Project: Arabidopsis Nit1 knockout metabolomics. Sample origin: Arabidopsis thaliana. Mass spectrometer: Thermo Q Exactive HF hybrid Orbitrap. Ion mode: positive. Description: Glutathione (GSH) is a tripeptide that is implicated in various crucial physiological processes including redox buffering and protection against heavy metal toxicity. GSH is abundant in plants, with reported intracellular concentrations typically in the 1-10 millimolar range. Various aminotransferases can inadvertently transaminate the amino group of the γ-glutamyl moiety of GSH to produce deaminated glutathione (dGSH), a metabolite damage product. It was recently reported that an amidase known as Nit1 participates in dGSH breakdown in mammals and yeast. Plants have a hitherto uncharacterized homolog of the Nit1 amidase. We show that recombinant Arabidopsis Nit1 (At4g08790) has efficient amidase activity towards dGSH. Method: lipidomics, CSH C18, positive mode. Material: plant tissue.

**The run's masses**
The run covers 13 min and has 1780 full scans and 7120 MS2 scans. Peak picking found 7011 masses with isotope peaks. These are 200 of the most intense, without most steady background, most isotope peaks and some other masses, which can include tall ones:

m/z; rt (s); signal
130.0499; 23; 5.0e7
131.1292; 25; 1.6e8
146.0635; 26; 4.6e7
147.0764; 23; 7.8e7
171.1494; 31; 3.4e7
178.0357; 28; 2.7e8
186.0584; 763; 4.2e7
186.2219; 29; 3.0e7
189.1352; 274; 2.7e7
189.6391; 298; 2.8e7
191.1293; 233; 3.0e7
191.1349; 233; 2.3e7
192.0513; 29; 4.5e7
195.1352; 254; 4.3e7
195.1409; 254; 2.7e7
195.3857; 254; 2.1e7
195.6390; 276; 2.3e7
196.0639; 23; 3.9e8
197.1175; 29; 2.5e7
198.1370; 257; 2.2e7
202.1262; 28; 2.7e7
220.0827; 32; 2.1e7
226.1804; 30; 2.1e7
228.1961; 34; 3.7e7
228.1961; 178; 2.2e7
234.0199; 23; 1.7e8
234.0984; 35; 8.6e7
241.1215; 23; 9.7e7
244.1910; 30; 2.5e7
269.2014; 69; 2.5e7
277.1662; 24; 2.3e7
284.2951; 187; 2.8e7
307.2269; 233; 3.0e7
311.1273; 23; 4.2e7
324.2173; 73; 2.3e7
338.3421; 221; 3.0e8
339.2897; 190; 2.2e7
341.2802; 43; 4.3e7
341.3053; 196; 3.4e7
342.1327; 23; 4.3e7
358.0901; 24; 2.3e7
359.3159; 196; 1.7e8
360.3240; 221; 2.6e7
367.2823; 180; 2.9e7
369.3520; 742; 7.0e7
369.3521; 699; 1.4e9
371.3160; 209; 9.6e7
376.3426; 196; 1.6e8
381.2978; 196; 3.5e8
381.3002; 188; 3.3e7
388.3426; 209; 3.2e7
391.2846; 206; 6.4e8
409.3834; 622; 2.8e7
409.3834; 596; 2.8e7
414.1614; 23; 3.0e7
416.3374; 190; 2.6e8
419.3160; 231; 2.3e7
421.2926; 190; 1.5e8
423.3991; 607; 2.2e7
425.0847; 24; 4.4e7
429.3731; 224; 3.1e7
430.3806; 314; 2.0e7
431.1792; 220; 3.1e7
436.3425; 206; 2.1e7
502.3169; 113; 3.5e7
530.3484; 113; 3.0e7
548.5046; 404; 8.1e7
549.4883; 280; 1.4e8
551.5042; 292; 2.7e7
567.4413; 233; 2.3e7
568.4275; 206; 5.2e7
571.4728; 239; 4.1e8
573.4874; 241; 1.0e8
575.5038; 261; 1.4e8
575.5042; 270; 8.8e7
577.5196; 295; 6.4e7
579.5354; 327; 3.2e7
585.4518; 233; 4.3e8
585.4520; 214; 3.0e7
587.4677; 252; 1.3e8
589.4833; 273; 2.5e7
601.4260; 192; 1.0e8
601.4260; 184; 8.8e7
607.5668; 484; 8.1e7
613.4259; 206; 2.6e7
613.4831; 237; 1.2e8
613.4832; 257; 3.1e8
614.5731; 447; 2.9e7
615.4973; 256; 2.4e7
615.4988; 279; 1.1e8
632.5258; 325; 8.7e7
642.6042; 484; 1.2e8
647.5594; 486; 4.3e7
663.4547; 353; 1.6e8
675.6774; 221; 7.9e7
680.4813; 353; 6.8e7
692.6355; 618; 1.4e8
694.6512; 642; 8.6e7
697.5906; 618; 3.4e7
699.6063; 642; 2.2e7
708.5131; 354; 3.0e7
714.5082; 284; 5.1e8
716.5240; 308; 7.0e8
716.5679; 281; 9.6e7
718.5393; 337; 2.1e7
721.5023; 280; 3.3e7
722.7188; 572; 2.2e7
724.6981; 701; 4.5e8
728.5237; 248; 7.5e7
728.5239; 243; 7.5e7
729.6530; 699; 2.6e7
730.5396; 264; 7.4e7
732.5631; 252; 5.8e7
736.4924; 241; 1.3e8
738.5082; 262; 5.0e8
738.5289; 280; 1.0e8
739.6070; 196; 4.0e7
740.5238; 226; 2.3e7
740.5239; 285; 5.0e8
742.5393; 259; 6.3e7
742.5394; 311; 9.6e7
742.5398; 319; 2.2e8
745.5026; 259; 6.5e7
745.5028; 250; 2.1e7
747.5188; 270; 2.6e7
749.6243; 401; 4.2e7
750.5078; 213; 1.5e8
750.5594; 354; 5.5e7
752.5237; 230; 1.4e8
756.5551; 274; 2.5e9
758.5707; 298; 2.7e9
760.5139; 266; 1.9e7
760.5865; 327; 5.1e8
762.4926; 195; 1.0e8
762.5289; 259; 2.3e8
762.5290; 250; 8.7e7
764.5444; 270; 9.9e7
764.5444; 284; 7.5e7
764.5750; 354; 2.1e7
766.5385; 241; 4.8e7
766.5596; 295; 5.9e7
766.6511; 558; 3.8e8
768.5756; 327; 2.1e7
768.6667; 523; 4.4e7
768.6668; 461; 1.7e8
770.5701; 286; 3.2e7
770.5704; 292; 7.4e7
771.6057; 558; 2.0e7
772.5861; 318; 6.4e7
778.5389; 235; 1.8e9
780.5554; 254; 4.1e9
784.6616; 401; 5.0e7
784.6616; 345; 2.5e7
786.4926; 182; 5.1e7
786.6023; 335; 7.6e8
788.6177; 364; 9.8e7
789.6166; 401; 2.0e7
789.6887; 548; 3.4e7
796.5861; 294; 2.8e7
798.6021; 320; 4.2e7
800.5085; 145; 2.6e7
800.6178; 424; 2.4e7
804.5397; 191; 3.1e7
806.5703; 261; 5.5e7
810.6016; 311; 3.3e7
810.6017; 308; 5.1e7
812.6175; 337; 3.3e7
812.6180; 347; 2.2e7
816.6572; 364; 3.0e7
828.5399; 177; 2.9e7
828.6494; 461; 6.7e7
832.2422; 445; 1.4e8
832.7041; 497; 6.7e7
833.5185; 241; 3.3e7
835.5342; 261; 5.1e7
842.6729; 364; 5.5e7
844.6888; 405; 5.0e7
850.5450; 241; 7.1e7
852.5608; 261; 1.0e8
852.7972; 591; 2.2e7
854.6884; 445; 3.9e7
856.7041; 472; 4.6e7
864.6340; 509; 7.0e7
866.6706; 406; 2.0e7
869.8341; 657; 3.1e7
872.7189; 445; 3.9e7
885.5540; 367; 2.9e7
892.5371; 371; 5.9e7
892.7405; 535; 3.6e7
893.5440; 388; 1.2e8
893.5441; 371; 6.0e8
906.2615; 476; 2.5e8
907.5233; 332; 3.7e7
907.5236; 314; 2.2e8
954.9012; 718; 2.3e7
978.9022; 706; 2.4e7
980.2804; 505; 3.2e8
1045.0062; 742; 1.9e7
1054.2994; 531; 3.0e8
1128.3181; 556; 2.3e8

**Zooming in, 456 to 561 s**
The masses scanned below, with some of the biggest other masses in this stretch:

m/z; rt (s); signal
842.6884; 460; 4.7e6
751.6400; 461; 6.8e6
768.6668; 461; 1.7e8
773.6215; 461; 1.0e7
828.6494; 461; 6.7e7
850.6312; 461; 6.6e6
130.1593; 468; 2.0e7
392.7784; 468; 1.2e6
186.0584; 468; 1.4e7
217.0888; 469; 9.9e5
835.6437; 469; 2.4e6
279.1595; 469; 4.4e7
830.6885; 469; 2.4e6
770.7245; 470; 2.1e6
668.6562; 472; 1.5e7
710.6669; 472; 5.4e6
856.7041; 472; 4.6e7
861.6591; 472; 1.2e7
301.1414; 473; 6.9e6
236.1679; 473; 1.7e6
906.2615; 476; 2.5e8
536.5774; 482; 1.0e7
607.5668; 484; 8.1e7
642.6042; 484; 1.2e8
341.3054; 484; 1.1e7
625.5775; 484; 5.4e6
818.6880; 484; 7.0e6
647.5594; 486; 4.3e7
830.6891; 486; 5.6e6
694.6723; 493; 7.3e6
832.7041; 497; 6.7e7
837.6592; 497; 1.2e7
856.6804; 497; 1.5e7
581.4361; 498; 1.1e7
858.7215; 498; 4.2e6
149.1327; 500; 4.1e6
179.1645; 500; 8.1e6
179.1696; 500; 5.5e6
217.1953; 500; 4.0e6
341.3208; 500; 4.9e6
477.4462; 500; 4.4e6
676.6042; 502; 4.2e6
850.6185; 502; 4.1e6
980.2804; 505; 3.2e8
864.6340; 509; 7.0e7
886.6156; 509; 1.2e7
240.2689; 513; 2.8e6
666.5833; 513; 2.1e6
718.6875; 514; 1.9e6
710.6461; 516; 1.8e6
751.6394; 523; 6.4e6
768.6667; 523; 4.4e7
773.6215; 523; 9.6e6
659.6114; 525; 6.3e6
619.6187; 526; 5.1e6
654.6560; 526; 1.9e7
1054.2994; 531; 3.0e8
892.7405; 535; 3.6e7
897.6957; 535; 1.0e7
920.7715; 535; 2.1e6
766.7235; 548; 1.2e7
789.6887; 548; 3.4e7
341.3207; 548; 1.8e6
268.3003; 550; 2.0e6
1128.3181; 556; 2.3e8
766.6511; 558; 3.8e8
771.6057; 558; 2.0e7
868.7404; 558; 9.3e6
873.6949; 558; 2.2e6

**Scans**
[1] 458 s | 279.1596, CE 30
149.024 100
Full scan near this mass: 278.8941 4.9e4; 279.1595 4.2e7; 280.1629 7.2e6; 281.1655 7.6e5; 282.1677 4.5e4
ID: Tentatively Dibutyl phthalate, CCCCOC(=O)c1ccccc1C(=O)OCCCC or a related isomer (C16H22O4, [M+H]+). Estimated probability 0.61. Class: Benzene and substituted derivatives.
Chance of each structure for C16H22O4 [M+H]+:
Dibutyl phthalate, CCCCOC(=O)c1ccccc1C(=O)OCCCC, p=47%
Diisobutyl phthalate, CC(C)COC(=O)c1ccccc1C(=O)OCC(C)C, p=6%
Octyl hydrogen phthalate, CCCCCCCCOC(=O)c1ccccc1C(=O)O, p=5%
something else, p=42%
Fragment ions:
149.024 C8H5O3+

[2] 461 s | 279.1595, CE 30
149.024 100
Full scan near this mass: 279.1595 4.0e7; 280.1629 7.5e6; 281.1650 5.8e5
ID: Tentatively Dibutyl phthalate, CCCCOC(=O)c1ccccc1C(=O)OCCCC or a related isomer (C16H22O4, [M+H]+). Estimated probability 0.61.
Chance of each structure for C16H22O4 [M+H]+:
Dibutyl phthalate, CCCCOC(=O)c1ccccc1C(=O)OCCCC, p=48%
Diisobutyl phthalate, CC(C)COC(=O)c1ccccc1C(=O)OCC(C)C, p=6%
Octyl hydrogen phthalate, CCCCCCCCOC(=O)c1ccccc1C(=O)O, p=6%
MEHP, CCCCC(CC)COC(=O)c1ccccc1C(=O)O, p=3%
something else, p=37%
Fragment ions:
149.024 C8H5O3+

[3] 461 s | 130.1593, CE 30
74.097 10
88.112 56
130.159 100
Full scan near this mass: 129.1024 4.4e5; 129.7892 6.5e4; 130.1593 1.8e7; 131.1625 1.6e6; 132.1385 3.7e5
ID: Ion formula C8H20N+; adduct and structure open. Estimated probability 1.00. Class: Organonitrogen compounds.
Fragment ions:
74.097 C4H12N+ loss of C4H8
88.112 C5H14N+ loss of C3H6
130.159 precursor

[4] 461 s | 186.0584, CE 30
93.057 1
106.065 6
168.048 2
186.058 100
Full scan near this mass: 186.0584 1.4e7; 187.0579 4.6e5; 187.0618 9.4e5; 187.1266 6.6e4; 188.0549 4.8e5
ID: Tentative composition C8H12NO2S+. The call may need more than this one scan. Estimated probability 0.80.
Fragment ions:
93.057 C6H7N+•
106.065 C7H8N+ loss of CH4O2S
168.048 C8H10NOS+ loss of H2O
186.058 precursor

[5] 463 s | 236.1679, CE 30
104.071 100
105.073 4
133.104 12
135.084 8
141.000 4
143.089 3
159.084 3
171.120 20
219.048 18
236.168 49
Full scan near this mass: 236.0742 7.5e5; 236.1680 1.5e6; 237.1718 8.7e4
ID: Formula candidates: C11H26NO2S+, score 0.75. If C11H26NO2S+: assigned product ions: 171.120 C10H19S+, 135.084 C6H15OS+, 133.104 C7H17S+, 104.071 C4H10NO2+.

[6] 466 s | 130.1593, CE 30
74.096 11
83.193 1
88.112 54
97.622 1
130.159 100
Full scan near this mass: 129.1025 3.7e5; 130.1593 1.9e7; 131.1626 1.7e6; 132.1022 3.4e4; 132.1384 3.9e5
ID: Ion formula C8H20N+; adduct and structure open. Estimated probability 1.00. Class: Organonitrogen compounds.
Fragment ions:
74.096 C4H12N+ loss of C4H8
88.112 C5H14N+ loss of C3H6
130.159 precursor

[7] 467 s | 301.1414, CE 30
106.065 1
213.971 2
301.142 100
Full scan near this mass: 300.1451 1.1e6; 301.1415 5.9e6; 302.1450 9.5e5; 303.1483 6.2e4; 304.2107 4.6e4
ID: Tentative composition C16H22NaO4+. This scan alone may not settle the call.

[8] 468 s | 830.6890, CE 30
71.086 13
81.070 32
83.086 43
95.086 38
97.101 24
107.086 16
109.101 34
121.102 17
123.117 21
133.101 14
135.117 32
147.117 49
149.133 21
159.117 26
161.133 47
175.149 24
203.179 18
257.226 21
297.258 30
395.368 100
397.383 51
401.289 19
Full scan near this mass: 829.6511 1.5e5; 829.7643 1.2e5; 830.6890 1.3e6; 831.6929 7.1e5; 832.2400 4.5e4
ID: Tentatively 16:0-Glc-Stigmasterol, CCCCCCCCCCCCCCCC(=O)OCC1OC(OC2CCC3(C)C(=CCC4C3CCC3(C)C(C(C)C=CC(CC)C(C)C)CCC43)C2)C(O)C(O)C1O or a related isomer (C51H88O7, [M+NH4]+). Estimated probability 0.51. Class: Steroids and steroid derivatives.
Fragment ions:
71.086 C5H11+
81.070 C6H9+
83.086 C6H11+
95.086 C7H11+
97.101 C7H13+
107.086 C8H11+
109.101 C8H13+
121.102 C9H13+
123.117 C9H15+
133.101 C10H13+
135.117 C10H15+
147.117 C11H15+
149.133 C11H17+
159.117 C12H15+
161.133 C12H17+
175.149 C13H19+
203.179 C15H23+
297.258 C22H33+
395.368 C29H47+
397.383 C29H49+
401.289 C22H41O6+

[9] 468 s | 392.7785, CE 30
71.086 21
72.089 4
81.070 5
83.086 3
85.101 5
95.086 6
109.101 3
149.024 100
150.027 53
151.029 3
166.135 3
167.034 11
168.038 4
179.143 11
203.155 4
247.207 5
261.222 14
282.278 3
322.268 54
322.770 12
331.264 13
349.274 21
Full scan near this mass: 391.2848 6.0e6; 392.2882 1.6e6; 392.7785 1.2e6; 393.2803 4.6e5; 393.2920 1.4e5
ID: Low-mass fragments fit 95.086 C7H11+, 81.070 C6H9+, 71.086 C5H11+. The spectrum may be mixed.

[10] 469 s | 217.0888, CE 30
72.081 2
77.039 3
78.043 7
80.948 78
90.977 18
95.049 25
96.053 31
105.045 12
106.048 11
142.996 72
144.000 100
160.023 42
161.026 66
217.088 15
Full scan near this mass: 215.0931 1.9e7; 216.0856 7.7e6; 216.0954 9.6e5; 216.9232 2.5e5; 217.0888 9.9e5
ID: Precursor loses C4H8 to 161.026. Low-mass fragments fit 95.049 C6H7O+.

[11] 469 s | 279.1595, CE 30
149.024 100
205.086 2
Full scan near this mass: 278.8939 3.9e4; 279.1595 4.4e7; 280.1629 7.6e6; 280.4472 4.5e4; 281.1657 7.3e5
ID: Tentatively Dibutyl phthalate, CCCCOC(=O)c1ccccc1C(=O)OCCCC or a related isomer (C16H22O4, [M+H]+). Estimated probability 0.61. Class: Benzene and substituted derivatives.
Chance of each structure for C16H22O4 [M+H]+:
Dibutyl phthalate, CCCCOC(=O)c1ccccc1C(=O)OCCCC, p=47%
Diisobutyl phthalate, CC(C)COC(=O)c1ccccc1C(=O)OCC(C)C, p=6%
Octyl hydrogen phthalate, CCCCCCCCOC(=O)c1ccccc1C(=O)O, p=5%
something else, p=42%
Fragment ions:
149.024 C8H5O3+

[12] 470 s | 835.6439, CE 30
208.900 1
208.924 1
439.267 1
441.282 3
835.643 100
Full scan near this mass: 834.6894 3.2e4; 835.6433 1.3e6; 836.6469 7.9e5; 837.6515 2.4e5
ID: Comes out with scan 8, and the two masses fit one molecule, C51H88O7, as [M+NH4]+ there and [M+Na]+ here. Tentatively 16:0-Glc-Stigmasterol, CCCCCCCCCCCCCCCC(=O)OCC1OC(OC2CCC3(C)C(=CCC4C3CCC3(C)C(C(C)C=CC(CC)C(C)C)CCC43)C2)C(O)C(O)C1O or a related isomer (C51H88O7, [M+Na]+). Estimated probability 0.56.
Fragment ions:
439.267 C22H40NaO7+
441.282 C22H42NaO7+
835.643 precursor

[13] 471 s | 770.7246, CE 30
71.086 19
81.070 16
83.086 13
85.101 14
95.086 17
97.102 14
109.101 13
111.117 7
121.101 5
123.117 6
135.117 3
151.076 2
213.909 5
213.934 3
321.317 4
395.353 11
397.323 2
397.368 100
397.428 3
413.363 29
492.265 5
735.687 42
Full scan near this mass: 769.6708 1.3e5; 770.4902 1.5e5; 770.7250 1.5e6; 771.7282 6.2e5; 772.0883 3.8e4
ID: Precursor loses H2O + NH3 to 735.687. Low-mass fragments fit 123.117 C9H15+, 121.101 C9H13+, 111.117 C8H15+, 109.101 C8H13+, 97.102 C7H13+, 95.086 C7H11+, 85.101 C6H13+, 83.086 C6H11+, 81.070 C6H9+, 71.086 C5H11+.

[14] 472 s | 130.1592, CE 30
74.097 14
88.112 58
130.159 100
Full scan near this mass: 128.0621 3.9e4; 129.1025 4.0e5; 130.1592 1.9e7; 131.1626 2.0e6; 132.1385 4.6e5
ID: Ion formula C8H20N+; adduct and structure open. Estimated probability 1.00. Class: Organonitrogen compounds.
Fragment ions:
74.097 C4H12N+ loss of C4H8
88.112 C5H14N+ loss of C3H6
130.159 precursor

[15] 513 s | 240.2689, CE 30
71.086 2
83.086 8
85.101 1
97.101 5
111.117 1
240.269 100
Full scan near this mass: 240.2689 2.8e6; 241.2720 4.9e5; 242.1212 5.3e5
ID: Ion formula C16H34N+; adduct and structure open. Estimated probability 1.00.
Fragment ions:
71.086 C5H11+
83.086 C6H11+
85.101 C6H13+
97.101 C7H13+
111.117 C8H15+
240.269 precursor

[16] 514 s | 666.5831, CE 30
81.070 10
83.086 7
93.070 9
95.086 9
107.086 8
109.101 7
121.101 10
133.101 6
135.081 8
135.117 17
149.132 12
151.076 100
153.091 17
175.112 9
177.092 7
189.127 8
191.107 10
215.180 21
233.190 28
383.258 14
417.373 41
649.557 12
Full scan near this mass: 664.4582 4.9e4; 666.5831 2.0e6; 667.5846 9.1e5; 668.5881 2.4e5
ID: Tentative composition C44H76NO3+. Estimated probability 0.84.
Fragment ions:
81.070 C6H9+
83.086 C6H11+
93.070 C7H9+
95.086 C7H11+
107.086 C8H11+
109.101 C8H13+
121.101 C9H13+
133.101 C10H13+
135.081 C9H11O+
135.117 C10H15+
149.132 C11H17+
151.076 C9H11O2+
153.091 C9H13O2+
175.112 C12H15O+
177.092 C11H13O2+
189.127 C13H17O+
191.107 C12H15O2+
215.180 C16H23+
233.190 C16H25O+
383.258 C25H35O3+
417.373 C28H49O2+
649.557 C44H73O3+ loss of NH3

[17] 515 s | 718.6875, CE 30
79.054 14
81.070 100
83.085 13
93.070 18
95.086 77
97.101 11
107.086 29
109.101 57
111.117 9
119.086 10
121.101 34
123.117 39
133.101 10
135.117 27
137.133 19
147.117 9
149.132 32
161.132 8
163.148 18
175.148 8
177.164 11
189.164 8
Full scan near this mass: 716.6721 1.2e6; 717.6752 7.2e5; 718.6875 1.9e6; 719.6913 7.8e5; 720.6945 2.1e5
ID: Formula candidates: C50H88NO+, score 0.90. Top candidate: [M+NH4]+ of C50H84O. If C50H88NO+: assigned ions: 189.164 C14H21+, 177.164 C13H21+, 175.148 C13H19+, 163.148 C12H19+, 161.132 C12H17+, 149.132 C11H17+, 147.117 C11H15+, 137.133 C10H17+, 135.117 C10H15+, 133.101 C10H13+, 123.117 C9H15+, 121.101 C9H13+, 119.086 C9H11+, 111.117 C8H15+, 109.101 C8H13+, 107.086 C8H11+, 97.101 C7H13+, 95.086 C7H11+, 93.070 C7H9+, 83.085 C6H11+, 81.070 C6H9+, 79.054 C6H7+.

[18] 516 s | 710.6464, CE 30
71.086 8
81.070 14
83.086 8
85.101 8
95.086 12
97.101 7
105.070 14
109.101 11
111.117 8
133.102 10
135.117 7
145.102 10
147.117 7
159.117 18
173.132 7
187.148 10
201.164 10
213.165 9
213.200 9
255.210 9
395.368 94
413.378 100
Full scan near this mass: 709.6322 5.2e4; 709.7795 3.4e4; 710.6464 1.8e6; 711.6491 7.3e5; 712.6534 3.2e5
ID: Likely formula C47H80O3 ([M+NH4]+, ion C47H84NO3+). Estimated probability 0.97. Class: Steroids and steroid derivatives.
Fragment ions:
71.086 C5H11+
81.070 C6H9+
83.086 C6H11+
85.101 C6H13+
95.086 C7H11+
97.101 C7H13+
105.070 C8H9+
109.101 C8H13+
111.117 C8H15+
133.102 C10H13+
135.117 C10H15+
145.102 C11H13+
147.117 C11H15+
159.117 C12H15+
173.132 C13H17+
187.148 C14H19+
201.164 C15H21+
213.165 C16H21+
255.210 C19H27+
395.368 C29H47+
413.378 C29H49O+

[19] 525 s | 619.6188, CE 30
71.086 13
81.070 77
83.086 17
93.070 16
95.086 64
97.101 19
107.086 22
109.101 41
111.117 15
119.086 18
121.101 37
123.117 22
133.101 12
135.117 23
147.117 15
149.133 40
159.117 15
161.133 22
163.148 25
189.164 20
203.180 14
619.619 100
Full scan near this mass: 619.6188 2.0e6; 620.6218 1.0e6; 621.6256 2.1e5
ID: Precursor ion composition C45H79+; no structure assigned.
Fragment ions:
71.086 C5H11+
81.070 C6H9+
83.086 C6H11+
93.070 C7H9+
95.086 C7H11+
97.101 C7H13+
107.086 C8H11+
109.101 C8H13+
111.117 C8H15+
119.086 C9H11+
121.101 C9H13+
123.117 C9H15+
133.101 C10H13+
135.117 C10H15+
147.117 C11H15+
149.133 C11H17+
159.117 C12H15+
161.133 C12H17+
163.148 C12H19+
189.164 C14H21+
203.180 C15H23+
619.619 precursor

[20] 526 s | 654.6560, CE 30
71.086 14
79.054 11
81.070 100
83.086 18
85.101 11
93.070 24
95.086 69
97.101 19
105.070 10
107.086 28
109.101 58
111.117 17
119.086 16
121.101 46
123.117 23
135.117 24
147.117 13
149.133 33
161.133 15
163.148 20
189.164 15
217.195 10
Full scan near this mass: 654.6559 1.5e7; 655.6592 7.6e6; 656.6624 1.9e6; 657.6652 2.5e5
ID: Tentative composition C45H84NO+. Estimated probability 0.76.
Chance of each structure for C45H80O [M+NH4]+:
CC(=CCO)CCC=C(C)CCC=C(C)CCC=C(C)CCC=C(C)CCC=C(C)CCCC(C)CCCC(C)CCCC(C)C, p=14%
CCCCCCCCC=CCCCCCCCCCC(C)CCCC(C)C1CCC2C3CC=C4CC(O)CCC4(C)C3CCC12C, p=12%
something else, p=74%
Fragment ions:
71.086 C5H11+
79.054 C6H7+
81.070 C6H9+
83.086 C6H11+
85.101 C6H13+
93.070 C7H9+
95.086 C7H11+
97.101 C7H13+
105.070 C8H9+
107.086 C8H11+
109.101 C8H13+
111.117 C8H15+
119.086 C9H11+
121.101 C9H13+
123.117 C9H15+
135.117 C10H15+
147.117 C11H15+
149.133 C11H17+
161.133 C12H17+
163.148 C12H19+
189.164 C14H21+
217.195 C16H25+

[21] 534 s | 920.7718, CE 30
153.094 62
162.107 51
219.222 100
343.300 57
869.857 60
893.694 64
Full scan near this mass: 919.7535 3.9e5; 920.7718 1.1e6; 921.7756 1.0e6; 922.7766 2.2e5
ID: Tentative composition C59H102NO6+. Some main peaks are unassigned, so the spectrum may be mixed.

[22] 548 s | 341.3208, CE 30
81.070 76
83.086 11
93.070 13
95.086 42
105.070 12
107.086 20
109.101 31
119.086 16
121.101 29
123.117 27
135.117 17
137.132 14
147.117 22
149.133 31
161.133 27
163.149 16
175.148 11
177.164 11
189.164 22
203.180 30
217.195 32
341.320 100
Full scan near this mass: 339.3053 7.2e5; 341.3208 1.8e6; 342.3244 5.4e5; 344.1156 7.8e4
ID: Ion formula C25H41+; adduct and structure open. Estimated probability 1.00.
Fragment ions:
81.070 C6H9+
83.086 C6H11+
93.070 C7H9+
95.086 C7H11+
105.070 C8H9+
107.086 C8H11+
109.101 C8H13+
119.086 C9H11+
121.101 C9H13+
123.117 C9H15+
135.117 C10H15+
137.132 C10H17+
147.117 C11H15+
149.133 C11H17+
161.133 C12H17+
163.149 C12H19+
175.148 C13H19+
177.164 C13H21+
189.164 C14H21+
203.180 C15H23+
217.195 C16H25+
341.320 precursor

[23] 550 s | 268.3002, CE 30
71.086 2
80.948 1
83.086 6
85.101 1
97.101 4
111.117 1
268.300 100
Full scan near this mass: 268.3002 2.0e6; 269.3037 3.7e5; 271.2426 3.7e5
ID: Ion formula C18H38N+; adduct and structure open. Estimated probability 1.00.
Fragment ions:
71.086 C5H11+
83.086 C6H11+
85.101 C6H13+
97.101 C7H13+
111.117 C8H15+
268.300 precursor

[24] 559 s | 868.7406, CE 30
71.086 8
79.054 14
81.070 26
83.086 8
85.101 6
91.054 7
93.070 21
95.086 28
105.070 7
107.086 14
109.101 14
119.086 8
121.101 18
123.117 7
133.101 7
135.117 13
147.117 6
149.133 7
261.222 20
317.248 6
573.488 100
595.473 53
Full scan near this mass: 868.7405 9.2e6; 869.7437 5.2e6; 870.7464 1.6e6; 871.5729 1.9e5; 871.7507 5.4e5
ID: [M+NH4]+ of TG 52:6, C55H94O6 (rule-based lipid annotation).
Fragment ions:
71.086 C5H11+
79.054 C6H7+
81.070 C6H9+
83.086 C6H11+
85.101 C6H13+
91.054 C7H7+
93.070 C7H9+
95.086 C7H11+
105.070 C8H9+
107.086 C8H11+
109.101 C8H13+
119.086 C9H11+
121.101 C9H13+
123.117 C9H15+
133.101 C10H13+
135.117 C10H15+
147.117 C11H15+
149.133 C11H17+
261.222 C18H29O+
317.248 C21H33O2+
573.488 C37H65O4+
595.473 C39H63O4+

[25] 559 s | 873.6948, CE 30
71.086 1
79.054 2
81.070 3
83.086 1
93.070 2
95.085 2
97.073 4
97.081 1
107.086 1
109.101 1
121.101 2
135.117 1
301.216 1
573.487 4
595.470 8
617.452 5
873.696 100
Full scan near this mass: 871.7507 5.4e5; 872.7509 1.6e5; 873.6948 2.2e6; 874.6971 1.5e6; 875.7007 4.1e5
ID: Appears at about the same time as scan 24, and together they fit one molecule, C55H94O6, as [M+NH4]+ there and [M+Na]+ here. That would make the ion C55H94NaO6+.
Fragment ions:
71.086 C5H11+
79.054 C6H7+
81.070 C6H9+
83.086 C6H11+
93.070 C7H9+
95.085 C7H11+
107.086 C8H11+
109.101 C8H13+
121.101 C9H13+
135.117 C10H15+
301.216 C20H29O2+
573.487 C35H66NaO4+
595.470 C37H64NaO4+
873.696 precursor

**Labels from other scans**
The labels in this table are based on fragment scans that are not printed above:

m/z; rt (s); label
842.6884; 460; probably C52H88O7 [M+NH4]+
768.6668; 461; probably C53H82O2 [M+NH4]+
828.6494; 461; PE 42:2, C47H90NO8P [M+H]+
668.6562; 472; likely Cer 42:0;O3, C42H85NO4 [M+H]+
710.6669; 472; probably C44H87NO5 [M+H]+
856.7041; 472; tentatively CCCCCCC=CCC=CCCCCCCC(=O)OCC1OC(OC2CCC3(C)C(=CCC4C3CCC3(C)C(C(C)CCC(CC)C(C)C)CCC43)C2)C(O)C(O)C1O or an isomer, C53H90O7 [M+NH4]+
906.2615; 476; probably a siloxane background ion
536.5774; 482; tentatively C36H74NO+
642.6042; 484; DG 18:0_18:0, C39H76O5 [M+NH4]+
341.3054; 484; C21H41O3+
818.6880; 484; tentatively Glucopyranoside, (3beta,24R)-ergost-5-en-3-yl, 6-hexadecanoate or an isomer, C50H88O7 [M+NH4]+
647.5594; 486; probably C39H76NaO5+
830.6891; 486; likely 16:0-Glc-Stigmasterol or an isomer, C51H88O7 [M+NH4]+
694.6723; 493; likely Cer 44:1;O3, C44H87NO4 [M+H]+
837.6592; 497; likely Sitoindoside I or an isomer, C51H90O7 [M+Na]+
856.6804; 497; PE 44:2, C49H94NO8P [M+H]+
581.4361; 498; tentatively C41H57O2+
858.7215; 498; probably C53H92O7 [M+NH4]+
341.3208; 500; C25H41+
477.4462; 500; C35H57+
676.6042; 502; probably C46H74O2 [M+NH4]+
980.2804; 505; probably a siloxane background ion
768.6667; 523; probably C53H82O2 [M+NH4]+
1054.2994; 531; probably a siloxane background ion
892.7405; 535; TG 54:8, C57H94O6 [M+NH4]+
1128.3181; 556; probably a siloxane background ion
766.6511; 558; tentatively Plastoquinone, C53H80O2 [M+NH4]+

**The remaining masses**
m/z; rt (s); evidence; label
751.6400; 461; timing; probably [M+H]+ of the molecule that gives 768.6668 (C53H82O2)
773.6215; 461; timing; probably [M+Na]+ of the molecule that gives 768.6668 (C53H82O2)
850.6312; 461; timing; probably [M+Na]+ of the molecule that gives 828.6494 (PE 42:2)
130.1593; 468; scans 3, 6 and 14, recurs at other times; C8H20N+ (perhaps background, or a peak's tail)
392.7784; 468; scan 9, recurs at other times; unlabelled (perhaps background, or a peak's tail)
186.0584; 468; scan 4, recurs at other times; tentatively C8H12NO2S+ (perhaps background, or a peak's tail)
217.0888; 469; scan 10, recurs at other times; unlabelled (perhaps background, or a peak's tail)
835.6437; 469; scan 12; tentatively 16:0-Glc-Stigmasterol or an isomer, C51H88O7 [M+Na]+
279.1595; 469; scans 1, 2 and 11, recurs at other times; tentatively Dibutyl phthalate or an isomer, C16H22O4 [M+H]+, usually a lab contaminant (perhaps background, or a peak's tail)
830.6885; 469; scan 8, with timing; probably [M+NH4]+ of the molecule that gives 835.6437 (tentatively 16:0-Glc-Stigmasterol or an isomer)
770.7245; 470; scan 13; unlabelled
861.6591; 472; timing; probably [M+Na]+ of the molecule that gives 856.7041 (C53H90O7)
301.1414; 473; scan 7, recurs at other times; tentatively C16H22NaO4+ (perhaps background, or a peak's tail)
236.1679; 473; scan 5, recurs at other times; unlabelled (perhaps background, or a peak's tail)
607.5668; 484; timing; probably [M+H-H2O]+ of the molecule that gives 642.6042 (DG 18:0_18:0)
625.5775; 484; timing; probably [M+H]+ of the molecule that gives 642.6042 (DG 18:0_18:0)
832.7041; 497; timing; probably [M+NH4]+ of the molecule that gives 837.6592 (likely Sitoindoside I or an isomer)
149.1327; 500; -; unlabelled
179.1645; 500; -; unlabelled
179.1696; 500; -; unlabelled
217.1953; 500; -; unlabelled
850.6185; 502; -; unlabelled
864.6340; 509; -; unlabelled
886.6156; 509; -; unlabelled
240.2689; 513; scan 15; C16H34N+
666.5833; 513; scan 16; tentatively C44H76NO3+
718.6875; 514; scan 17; unlabelled
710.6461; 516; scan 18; probably C47H80O3 [M+NH4]+
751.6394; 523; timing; probably [M+H]+ of the molecule that gives 768.6667 (C53H82O2)
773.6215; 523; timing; probably [M+Na]+ of the molecule that gives 768.6667 (C53H82O2)
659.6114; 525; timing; probably [M+Na]+ of the molecule that gives 654.6560 (tentatively C45H80O)
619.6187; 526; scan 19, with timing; probably [M+H-H2O]+ of the molecule that gives 654.6560 (tentatively C45H80O)
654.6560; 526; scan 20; tentatively C45H84NO+, which with 659.6114 and 619.6187 fits [M+NH4]+ of C45H80O
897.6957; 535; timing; probably [M+Na]+ of the molecule that gives 892.7405 (TG 54:8)
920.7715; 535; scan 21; tentatively C59H102NO6+ (the spectrum may be mixed)
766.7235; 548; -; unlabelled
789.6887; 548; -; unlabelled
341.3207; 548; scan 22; C25H41+
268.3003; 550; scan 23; C18H38N+
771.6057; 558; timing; probably [M+Na]+ of the molecule that gives 766.6511 (tentatively Plastoquinone)
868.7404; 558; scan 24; TG 52:6, C55H94O6 [M+NH4]+
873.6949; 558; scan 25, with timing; probably [M+Na]+ of the molecule that gives 868.7404 (TG 52:6)

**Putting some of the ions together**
- At 461 s, 2 masses probably come from one molecule, PE 42:2 (C47H90NO8P): 828.6494 [M+H]+ and 850.6312 [M+Na]+.
- At 461 s, 3 masses probably come from one molecule, C53H82O2: 768.6668 [M+NH4]+, 751.6400 [M+H]+ and 773.6215 [M+Na]+.
- At 469 s, 2 masses probably come from one molecule, tentatively 16:0-Glc-Stigmasterol or an isomer (C51H88O7): 835.6437 [M+Na]+ and 830.6885 [M+NH4]+.
- At 472 s, 2 masses probably come from one molecule, tentatively CCCCCCC=CCC=CCCCCCCC(=O)OCC1OC(OC2CCC3(C)C(=CCC4C3CCC3(C)C(C(C)CCC(CC)C(C)C)CCC43)C2)C(O)C(O)C1O or an isomer (C53H90O7): 856.7041 [M+NH4]+ and 861.6591 [M+Na]+.
- At 484 s, 3 masses probably come from one molecule, DG 18:0_18:0 (C39H76O5): 642.6042 [M+NH4]+, 625.5775 [M+H]+ and 607.5668 [M+H-H2O]+.
- At 497 s, 2 masses probably come from one molecule, likely Sitoindoside I or an isomer (C51H90O7): 837.6592 [M+Na]+ and 832.7041 [M+NH4]+.
- At 523 s, 3 masses probably come from one molecule, C53H82O2: 768.6667 [M+NH4]+, 751.6394 [M+H]+ and 773.6215 [M+Na]+.
- At 526 s, 3 masses probably come from one molecule, C45H80O: 654.6560 [M+NH4]+, 659.6114 [M+Na]+ and 619.6187 [M+H-H2O]+.
- At 535 s, 2 masses probably come from one molecule, TG 54:8 (C57H94O6): 892.7405 [M+NH4]+ and 897.6957 [M+Na]+.
- At 558 s, 2 masses probably come from one molecule, tentatively Plastoquinone (C53H80O2): 766.6511 [M+NH4]+ and 771.6057 [M+Na]+.
- At 558 s, 2 masses probably come from one molecule, TG 52:6 (C55H94O6): 868.7404 [M+NH4]+ and 873.6949 [M+Na]+.